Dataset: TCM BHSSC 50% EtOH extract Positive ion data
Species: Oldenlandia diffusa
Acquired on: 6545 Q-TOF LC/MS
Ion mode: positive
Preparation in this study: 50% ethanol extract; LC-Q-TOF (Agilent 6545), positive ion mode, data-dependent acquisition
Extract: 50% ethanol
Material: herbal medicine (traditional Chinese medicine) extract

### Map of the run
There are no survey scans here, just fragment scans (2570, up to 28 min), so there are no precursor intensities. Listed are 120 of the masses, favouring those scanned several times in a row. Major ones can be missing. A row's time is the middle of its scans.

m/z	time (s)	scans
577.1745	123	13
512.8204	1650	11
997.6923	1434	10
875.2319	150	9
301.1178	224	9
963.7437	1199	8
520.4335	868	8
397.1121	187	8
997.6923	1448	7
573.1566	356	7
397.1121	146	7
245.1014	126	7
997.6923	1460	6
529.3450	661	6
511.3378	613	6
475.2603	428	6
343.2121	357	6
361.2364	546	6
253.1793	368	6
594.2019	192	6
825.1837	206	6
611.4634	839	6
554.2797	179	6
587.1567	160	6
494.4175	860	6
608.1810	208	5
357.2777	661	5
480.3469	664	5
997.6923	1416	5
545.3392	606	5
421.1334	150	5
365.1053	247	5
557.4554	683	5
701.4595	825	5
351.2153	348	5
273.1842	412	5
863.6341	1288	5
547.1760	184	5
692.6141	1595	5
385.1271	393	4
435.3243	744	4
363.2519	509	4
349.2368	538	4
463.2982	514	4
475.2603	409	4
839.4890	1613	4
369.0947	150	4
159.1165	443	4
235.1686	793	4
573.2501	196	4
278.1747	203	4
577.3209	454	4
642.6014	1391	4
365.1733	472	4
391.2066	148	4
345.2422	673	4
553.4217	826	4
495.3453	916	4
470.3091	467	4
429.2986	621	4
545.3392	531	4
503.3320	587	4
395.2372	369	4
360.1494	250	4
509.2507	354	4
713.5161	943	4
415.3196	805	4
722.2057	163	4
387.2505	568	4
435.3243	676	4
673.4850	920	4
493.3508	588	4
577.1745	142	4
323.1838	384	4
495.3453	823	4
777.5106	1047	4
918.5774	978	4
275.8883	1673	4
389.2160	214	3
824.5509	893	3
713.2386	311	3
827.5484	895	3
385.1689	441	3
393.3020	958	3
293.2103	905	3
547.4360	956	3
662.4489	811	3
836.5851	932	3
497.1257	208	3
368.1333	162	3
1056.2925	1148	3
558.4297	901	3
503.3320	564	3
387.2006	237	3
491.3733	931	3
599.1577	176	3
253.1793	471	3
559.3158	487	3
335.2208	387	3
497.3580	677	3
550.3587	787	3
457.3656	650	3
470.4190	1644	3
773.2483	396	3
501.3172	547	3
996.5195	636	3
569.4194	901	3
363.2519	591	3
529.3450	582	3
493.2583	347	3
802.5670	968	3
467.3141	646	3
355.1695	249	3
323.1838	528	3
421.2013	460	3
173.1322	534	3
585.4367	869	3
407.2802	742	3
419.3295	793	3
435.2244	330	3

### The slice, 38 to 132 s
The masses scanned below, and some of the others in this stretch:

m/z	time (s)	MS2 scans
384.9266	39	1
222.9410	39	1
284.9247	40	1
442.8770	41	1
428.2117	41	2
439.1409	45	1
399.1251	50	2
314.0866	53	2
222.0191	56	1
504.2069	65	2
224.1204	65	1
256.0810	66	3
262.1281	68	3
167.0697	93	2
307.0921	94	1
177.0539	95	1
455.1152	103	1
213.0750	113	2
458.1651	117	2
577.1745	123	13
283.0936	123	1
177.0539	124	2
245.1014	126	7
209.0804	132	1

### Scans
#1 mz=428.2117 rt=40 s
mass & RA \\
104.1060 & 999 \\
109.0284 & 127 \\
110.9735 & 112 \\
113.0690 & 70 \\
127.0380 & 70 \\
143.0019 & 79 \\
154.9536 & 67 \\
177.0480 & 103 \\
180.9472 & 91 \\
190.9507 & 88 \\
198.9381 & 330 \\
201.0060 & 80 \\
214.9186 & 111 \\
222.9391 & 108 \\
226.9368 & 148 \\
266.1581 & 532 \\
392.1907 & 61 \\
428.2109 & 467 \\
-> Losses from the precursor: C6H10O5 to 266.1581, C12H20O10 to 104.1060. Low-mass fragments fit 104.1060 C5H14NO+. Possible markers: 104.1060 (choline).

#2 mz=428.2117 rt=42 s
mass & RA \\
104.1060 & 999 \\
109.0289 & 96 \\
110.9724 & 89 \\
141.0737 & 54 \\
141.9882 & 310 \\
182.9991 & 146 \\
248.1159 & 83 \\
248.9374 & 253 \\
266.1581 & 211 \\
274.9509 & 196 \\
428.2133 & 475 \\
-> Tentative composition C17H34NO11+.
Peak assignments:
- 104.1060 C5H14NO+
- 109.0289 C6H5O2+
- 266.1581 C11H24NO6+ loss of C6H10O5
- 428.2133 C17H34NO11+ (precursor)
Possible structures for C17H33NO11 [M+H]+ (probability):
- 0.22 NCCCCCOC1OC(CO)C(OC2OC(CO)C(O)C(O)C2O)C(O)C1O
- 0.08 NCCCCCOC1OC(C(O)CO)C(OC2OC(CO)C(O)C(O)C2O)C1O
- 0.06 beta-Glcp-(1->6)-GlcpO[CH2]5NH2, NCCCCCOC1OC(COC2OC(CO)C(O)C(O)C2O)C(O)C(O)C1O
- 0.05 beta-Manp-(1->2)-ManpO[CH2]5NH2, NCCCCCOC1OC(CO)C(O)C(O)C1OC1OC(CO)C(O)C(O)C1O
- 0.05 beta-Glcp-(1->3)-GlcpO[CH2]5NH2, NCCCCCOC1OC(CO)C(O)C(OC2OC(CO)C(O)C(O)C2O)C1O
- 0.54 something else

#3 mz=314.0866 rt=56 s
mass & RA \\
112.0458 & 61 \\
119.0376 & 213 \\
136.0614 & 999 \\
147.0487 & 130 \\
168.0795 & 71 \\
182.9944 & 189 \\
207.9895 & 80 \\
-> [M+Na]+ of C12H13N5O4; best candidate, uncertain: Toyocamycin, N#Cc1cn(C2OC(CO)C(O)C2O)c2ncnc(N)c12.
Possible structures for C12H13N5O4 [M+Na]+ (probability):
- 0.62 Toyocamycin, N#Cc1cn(C2OC(CO)C(O)C2O)c2ncnc(N)c12
- 0.38 something else

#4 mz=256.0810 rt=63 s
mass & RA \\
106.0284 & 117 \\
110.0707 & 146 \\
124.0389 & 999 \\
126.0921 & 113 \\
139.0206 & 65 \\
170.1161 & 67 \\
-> Likely ribosylnicotinic acid, O=C([O-])c1ccc[n+](C2OC(CO)C(O)C2O)c1 (C11H13NO6, [M+H]+). Class: Pyridines and derivatives.
Peak assignments:
- 106.0284 C6H4NO+ loss of C5H10O5
- 124.0389 C6H6NO2+ (*[n+]1cccc(C(=O)[O-])c1)
- 126.0921 C7H12NO+ loss of C4H2O5
Possible structures for C11H13NO6 [M+H]+ (probability):
- 0.76 ribosylnicotinic acid, O=C([O-])c1ccc[n+](C2OC(CO)C(O)C2O)c1
- 0.04 O=C(OC1OC(CO)C(O)C1O)c1cccnc1
- 0.20 something else

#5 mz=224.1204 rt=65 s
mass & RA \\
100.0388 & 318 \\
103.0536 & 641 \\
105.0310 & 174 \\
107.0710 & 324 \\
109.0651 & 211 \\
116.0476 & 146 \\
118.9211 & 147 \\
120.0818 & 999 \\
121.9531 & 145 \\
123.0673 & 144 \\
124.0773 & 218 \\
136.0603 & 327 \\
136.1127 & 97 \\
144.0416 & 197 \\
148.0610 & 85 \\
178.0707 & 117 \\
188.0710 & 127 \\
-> Low-mass fragments fit 136.1127 C9H14N+.

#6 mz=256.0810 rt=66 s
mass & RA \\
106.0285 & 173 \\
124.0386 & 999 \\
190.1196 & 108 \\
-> Ion C11H14NO6+, likely [M+H]+ of C11H13NO6; structure open.
Peak assignments:
- 106.0285 C6H4NO+ loss of C5H10O5
- 124.0386 C6H6NO2+ loss of C5H8O4
Possible structures for C11H13NO6 [M+H]+ (probability):
- 0.30 ribosylnicotinic acid, O=C([O-])c1ccc[n+](C2OC(CO)C(O)C2O)c1
- 0.13 O=C(OC1OC(CO)C(O)C1O)c1cccnc1
- 0.06 O=C([O-])c1ccc[n+](C2OCC(O)C(O)C2O)c1
- 0.51 something else

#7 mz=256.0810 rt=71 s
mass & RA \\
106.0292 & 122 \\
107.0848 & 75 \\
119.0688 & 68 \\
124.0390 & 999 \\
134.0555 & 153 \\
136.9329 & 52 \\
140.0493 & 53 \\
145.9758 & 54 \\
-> Ion C11H14NO6+, likely [M+H]+ of C11H13NO6; structure open.
Peak assignments:
- 106.0292 C6H4NO+ loss of C5H10O5
- 107.0848 C8H11+ loss of C3H3NO6
- 119.0688 C5H11O3+ loss of C6H3NO3
- 124.0390 C6H6NO2+ loss of C5H8O4
- 140.0493 C10H6N+
Possible structures for C11H13NO6 [M+H]+ (probability):
- 0.46 ribosylnicotinic acid, O=C([O-])c1ccc[n+](C2OC(CO)C(O)C2O)c1
- 0.14 O=C(OC1OC(CO)C(O)C1O)c1cccnc1
- 0.05 O=C([O-])c1ccc[n+](C2OCC(O)C(O)C2O)c1
- 0.35 something else

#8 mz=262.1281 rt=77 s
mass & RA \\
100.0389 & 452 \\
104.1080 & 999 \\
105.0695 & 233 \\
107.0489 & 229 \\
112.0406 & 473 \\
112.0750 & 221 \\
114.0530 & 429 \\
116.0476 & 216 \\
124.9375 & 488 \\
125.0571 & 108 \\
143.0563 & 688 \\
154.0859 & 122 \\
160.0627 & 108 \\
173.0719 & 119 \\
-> Low-mass fragments fit 104.1080 C5H14NO+, 100.0389 C4H6NO2+. Possible markers: 104.1080 (choline).

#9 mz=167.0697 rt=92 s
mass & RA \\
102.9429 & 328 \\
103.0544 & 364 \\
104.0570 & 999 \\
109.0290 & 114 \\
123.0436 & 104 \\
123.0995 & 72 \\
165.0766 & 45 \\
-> Ion C9H11O3+, likely [M+H]+ of C9H10O3; structure open. Some main peaks are unassigned, so the spectrum may be mixed.

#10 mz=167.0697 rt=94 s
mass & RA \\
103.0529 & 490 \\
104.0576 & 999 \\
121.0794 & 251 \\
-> Ion C9H11O3+, likely [M+H]+ of C9H10O3; structure open. Some main peaks are unassigned, so the spectrum may be mixed.

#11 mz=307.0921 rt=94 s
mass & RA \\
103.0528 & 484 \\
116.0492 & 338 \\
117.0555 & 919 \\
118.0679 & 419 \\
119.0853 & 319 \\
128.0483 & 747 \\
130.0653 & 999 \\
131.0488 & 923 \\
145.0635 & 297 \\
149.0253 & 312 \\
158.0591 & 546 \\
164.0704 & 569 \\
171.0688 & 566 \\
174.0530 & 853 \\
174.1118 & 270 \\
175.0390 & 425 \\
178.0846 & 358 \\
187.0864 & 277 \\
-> Tentative formulas, best first: C14H15N2O6+ 0.62. The first would be C14H14N2O6 as [M+H]+. If C14H15N2O6+: assigned ions: 187.0864 C11H11N2O+, 178.0846 C10H12NO2+, 175.0390 C10H7O3+, 174.0530 C10H8NO2+, 164.0704 C9H10NO2+, 158.0591 C10H8NO+, 145.0635 C10H9O+, 131.0488 C9H7O+, 130.0653 C9H8N+, 128.0483 C9H6N+, 119.0853 C9H11+, 117.0555 C5H9O3+, 116.0492 C8H6N+, 103.0528 C8H7+.

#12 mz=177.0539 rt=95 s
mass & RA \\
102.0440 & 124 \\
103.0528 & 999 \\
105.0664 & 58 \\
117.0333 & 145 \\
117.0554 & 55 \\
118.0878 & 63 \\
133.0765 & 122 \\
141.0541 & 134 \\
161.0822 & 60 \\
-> Ion C10H9O3+, likely [M+H]+ of C10H8O3; structure open.
Peak assignments:
- 103.0528 C8H7+ loss of C2H2O3
- 117.0333 C8H5O+ loss of C2H4O2
Possible structures for C10H8O3 [M+H]+ (probability):
- 0.11 4-Methylumbelliferone, Cc1cc(=O)oc2cc(O)ccc12
- 0.03 5-(oxiran-2-yl)-3H-2-benzofuran-1-one, O=C1OCc2cc(C3CO3)ccc21
- 0.86 something else

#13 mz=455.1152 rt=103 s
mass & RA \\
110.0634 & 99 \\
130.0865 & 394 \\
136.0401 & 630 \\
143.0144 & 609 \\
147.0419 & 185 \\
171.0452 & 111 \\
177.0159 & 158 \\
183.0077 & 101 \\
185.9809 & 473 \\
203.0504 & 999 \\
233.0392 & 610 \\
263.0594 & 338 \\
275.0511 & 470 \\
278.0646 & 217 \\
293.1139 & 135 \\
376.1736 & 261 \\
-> Tentatively Asperulosidic acid, CC(=O)OCC1=CC(O)C2C(C(=O)O)=COC(OC3OC(CO)C(O)C(O)C3O)C12 or a related isomer (C18H24O12, [M+Na]+). This ion alone may not settle the call.
Peak assignments:
- 147.0419 C7H8NaO2+
- 177.0159 C7H6NaO4+
- 203.0504 C6H12NaO6+
- 233.0392 C10H10NaO5+
- 263.0594 C6H15O11+ loss of C12H9NaO
- 275.0511 C12H12NaO6+ loss of C6H12O6

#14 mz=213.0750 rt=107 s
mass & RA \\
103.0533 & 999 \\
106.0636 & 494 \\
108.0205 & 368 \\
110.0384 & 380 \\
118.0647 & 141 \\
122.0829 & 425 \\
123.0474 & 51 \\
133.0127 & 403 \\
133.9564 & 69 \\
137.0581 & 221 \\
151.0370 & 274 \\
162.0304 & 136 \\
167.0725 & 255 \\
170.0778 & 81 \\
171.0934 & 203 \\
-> Tentative composition C10H13O5+.
Peak assignments:
- 103.0533 C8H7+ loss of C2H6O5
- 133.0127 C4H5O5+ loss of C6H8
- 137.0581 C8H9O2+ loss of C2H4O3
- 151.0370 C8H7O3+ loss of C2H6O2

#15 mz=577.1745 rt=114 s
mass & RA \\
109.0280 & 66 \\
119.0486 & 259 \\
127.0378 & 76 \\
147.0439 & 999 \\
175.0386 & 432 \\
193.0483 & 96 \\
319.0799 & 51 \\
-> Ion C24H33O16+, likely [M+H]+ of C24H32O16; structure open.
Peak assignments:
- 109.0280 C6H5O2+
- 119.0486 C8H7O+
- 127.0378 C6H7O3+
- 147.0439 C9H7O2+
- 175.0386 C10H7O3+
- 193.0483 C10H9O4+
- 319.0799 C16H15O7+

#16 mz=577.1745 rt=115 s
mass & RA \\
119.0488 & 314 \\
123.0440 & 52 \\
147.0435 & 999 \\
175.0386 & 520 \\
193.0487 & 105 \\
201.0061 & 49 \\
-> The ion is C24H33O16+.
Peak assignments:
- 119.0488 C8H7O+
- 123.0440 C7H7O2+
- 147.0435 C9H7O2+
- 175.0386 C10H7O3+
- 193.0487 C10H9O4+

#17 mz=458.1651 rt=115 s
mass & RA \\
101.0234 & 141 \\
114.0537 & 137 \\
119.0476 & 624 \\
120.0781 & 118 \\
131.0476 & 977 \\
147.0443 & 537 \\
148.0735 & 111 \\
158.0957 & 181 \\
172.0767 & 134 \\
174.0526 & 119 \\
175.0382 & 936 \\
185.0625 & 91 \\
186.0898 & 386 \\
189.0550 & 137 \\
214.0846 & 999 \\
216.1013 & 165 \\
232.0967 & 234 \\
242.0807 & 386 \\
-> Tentative formulas, best first: C20H28NO11+ 0.55. If C20H28NO11+: assigned product ions: 242.0807 C14H12NO3+, 232.0967 C13H14NO3+, 216.1013 C13H14NO2+, 214.0846 C13H12NO2+, 189.0550 C11H9O3+, 186.0898 C12H12NO+, 175.0382 C10H7O3+, 158.0957 C11H12N+, 147.0443 C9H7O2+, 131.0476 C9H7O+, 119.0476 C8H7O+, 101.0234 C4H5O3+.

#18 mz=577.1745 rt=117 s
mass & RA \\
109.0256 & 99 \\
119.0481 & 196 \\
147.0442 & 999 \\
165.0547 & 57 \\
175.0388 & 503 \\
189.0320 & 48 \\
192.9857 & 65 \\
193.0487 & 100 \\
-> The ion is C24H33O16+.
Peak assignments:
- 119.0481 C8H7O+
- 147.0442 C9H7O2+
- 165.0547 C9H9O3+
- 175.0388 C10H7O3+
- 193.0487 C10H9O4+

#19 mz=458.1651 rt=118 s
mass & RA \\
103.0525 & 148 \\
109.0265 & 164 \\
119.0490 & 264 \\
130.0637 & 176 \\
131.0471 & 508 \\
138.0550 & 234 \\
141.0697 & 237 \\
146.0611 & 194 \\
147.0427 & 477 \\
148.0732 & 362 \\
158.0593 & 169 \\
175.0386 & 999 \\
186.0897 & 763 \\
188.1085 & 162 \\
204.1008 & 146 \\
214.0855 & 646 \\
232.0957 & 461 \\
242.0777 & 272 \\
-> Tentative composition C20H28NO11+.
Peak assignments:
- 103.0525 C8H7+
- 119.0490 C8H7O+
- 130.0637 C9H8N+
- 138.0550 C7H8NO2+
- 141.0697 C11H9+
- 147.0427 C9H7O2+
- 158.0593 C10H8NO+
- 175.0386 C10H7O3+
- 186.0897 C12H12NO+
- 204.1008 C12H14NO2+
- 214.0855 C13H12NO2+
- 232.0957 C13H14NO3+

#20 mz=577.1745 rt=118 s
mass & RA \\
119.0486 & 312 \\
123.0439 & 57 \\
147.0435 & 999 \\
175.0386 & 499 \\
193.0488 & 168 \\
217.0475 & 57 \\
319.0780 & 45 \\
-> The ion is C24H33O16+.
Peak assignments:
- 119.0486 C8H7O+
- 123.0439 C7H7O2+
- 147.0435 C9H7O2+
- 175.0386 C10H7O3+
- 193.0488 C10H9O4+
- 217.0475 C12H9O4+
- 319.0780 C16H15O7+

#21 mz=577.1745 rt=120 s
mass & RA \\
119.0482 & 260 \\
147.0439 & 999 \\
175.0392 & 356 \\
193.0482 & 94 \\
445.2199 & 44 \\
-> Ion C24H33O16+, likely [M+H]+ of C24H32O16; structure open.
Peak assignments:
- 119.0482 C8H7O+
- 147.0439 C9H7O2+
- 175.0392 C10H7O3+
- 193.0482 C10H9O4+

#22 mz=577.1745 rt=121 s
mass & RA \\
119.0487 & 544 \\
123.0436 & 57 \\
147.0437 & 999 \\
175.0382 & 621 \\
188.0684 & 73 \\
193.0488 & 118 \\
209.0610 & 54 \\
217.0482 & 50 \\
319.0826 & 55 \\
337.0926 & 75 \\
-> The ion is C24H33O16+.
Peak assignments:
- 119.0487 C8H7O+
- 123.0436 C7H7O2+
- 147.0437 C9H7O2+
- 175.0382 C10H7O3+
- 193.0488 C10H9O4+
- 217.0482 C12H9O4+
- 319.0826 C16H15O7+
- 337.0926 C16H17O8+

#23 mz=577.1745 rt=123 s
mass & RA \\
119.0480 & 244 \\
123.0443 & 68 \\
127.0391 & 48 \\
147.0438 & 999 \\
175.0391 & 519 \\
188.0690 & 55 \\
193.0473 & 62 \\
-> Ion C24H33O16+, likely [M+H]+ of C24H32O16; structure open.
Peak assignments:
- 119.0480 C8H7O+
- 123.0443 C7H7O2+
- 127.0391 C6H7O3+
- 147.0438 C9H7O2+
- 175.0391 C10H7O3+
- 193.0473 C10H9O4+

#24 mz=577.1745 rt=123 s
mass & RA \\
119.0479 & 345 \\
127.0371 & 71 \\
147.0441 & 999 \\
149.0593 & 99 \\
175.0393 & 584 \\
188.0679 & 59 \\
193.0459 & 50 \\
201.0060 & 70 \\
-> Ion C24H33O16+, likely [M+H]+ of C24H32O16; structure open.
Peak assignments:
- 119.0479 C8H7O+
- 147.0441 C9H7O2+
- 149.0593 C9H9O2+
- 175.0393 C10H7O3+

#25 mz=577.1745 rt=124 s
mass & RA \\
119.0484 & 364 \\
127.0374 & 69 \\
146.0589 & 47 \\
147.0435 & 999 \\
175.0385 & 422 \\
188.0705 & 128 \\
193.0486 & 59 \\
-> The ion is C24H33O16+.
Peak assignments:
- 119.0484 C8H7O+
- 127.0374 C6H7O3+
- 147.0435 C9H7O2+
- 175.0385 C10H7O3+
- 193.0486 C10H9O4+

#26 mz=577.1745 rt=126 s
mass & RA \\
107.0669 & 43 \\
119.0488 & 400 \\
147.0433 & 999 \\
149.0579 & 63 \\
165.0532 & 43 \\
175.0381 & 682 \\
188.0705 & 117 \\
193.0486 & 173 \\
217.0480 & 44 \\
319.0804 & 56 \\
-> Ion C24H33O16+, likely [M+H]+ of C24H32O16; structure open.
Peak assignments:
- 119.0488 C8H7O+
- 147.0433 C9H7O2+
- 149.0579 C9H9O2+
- 165.0532 C9H9O3+
- 175.0381 C10H7O3+
- 193.0486 C10H9O4+
- 217.0480 C12H9O4+
- 319.0804 C16H15O7+

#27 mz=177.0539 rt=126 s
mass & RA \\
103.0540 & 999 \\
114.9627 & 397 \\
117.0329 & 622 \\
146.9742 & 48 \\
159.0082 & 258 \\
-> Ion C10H9O3+, likely [M+H]+ of C10H8O3; structure open.
Peak assignments:
- 103.0540 C8H7+ loss of C2H2O3
- 117.0329 C8H5O+ loss of C2H4O2

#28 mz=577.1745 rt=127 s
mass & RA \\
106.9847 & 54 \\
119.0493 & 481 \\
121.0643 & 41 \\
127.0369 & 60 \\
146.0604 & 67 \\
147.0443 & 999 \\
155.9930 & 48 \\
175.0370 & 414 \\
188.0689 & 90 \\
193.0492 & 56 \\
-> The ion is C24H33O16+.
Peak assignments:
- 119.0493 C8H7O+
- 121.0643 C8H9O+
- 147.0443 C9H7O2+
- 175.0370 C10H7O3+
- 193.0492 C10H9O4+

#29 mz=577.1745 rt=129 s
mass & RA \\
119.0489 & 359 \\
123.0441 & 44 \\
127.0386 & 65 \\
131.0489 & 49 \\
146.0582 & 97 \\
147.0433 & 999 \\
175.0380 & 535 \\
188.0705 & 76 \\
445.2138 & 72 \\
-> Ion C24H33O16+, likely [M+H]+ of C24H32O16; structure open.
Peak assignments:
- 119.0489 C8H7O+
- 123.0441 C7H7O2+
- 127.0386 C6H7O3+
- 131.0489 C9H7O+
- 147.0433 C9H7O2+
- 175.0380 C10H7O3+

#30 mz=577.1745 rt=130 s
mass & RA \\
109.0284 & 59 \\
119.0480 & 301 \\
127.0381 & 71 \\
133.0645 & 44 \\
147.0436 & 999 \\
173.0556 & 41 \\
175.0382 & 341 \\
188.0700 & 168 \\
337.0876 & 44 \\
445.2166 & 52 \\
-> The ion is C24H33O16+.
Peak assignments:
- 109.0284 C6H5O2+
- 119.0480 C8H7O+
- 127.0381 C6H7O3+
- 133.0645 C9H9O+
- 147.0436 C9H7O2+
- 175.0382 C10H7O3+
- 337.0876 C16H17O8+

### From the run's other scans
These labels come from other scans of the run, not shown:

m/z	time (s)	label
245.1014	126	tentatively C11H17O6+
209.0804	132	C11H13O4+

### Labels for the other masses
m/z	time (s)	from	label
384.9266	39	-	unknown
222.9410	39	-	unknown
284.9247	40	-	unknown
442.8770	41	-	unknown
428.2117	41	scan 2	tentatively C17H34NO11+
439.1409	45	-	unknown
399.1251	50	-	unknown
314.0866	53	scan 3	tentatively Toyocamycin, C12H13N5O4 [M+Na]+
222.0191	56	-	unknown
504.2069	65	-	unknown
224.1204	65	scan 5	unknown
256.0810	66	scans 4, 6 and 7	likely ribosylnicotinic acid, C11H13NO6 [M+H]+
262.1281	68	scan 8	unknown
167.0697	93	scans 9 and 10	probably C9H10O3 [M+H]+ (the spectrum may be mixed)
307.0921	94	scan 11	unknown
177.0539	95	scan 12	probably C10H8O3 [M+H]+
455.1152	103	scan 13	tentatively Asperulosidic acid or an isomer, C18H24O12 [M+Na]+
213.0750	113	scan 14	tentatively C10H13O5+
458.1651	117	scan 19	tentatively C20H28NO11+
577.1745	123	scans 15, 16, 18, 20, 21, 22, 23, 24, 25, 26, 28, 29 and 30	probably C24H32O16 [M+H]+
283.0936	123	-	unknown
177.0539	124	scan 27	probably C10H8O3 [M+H]+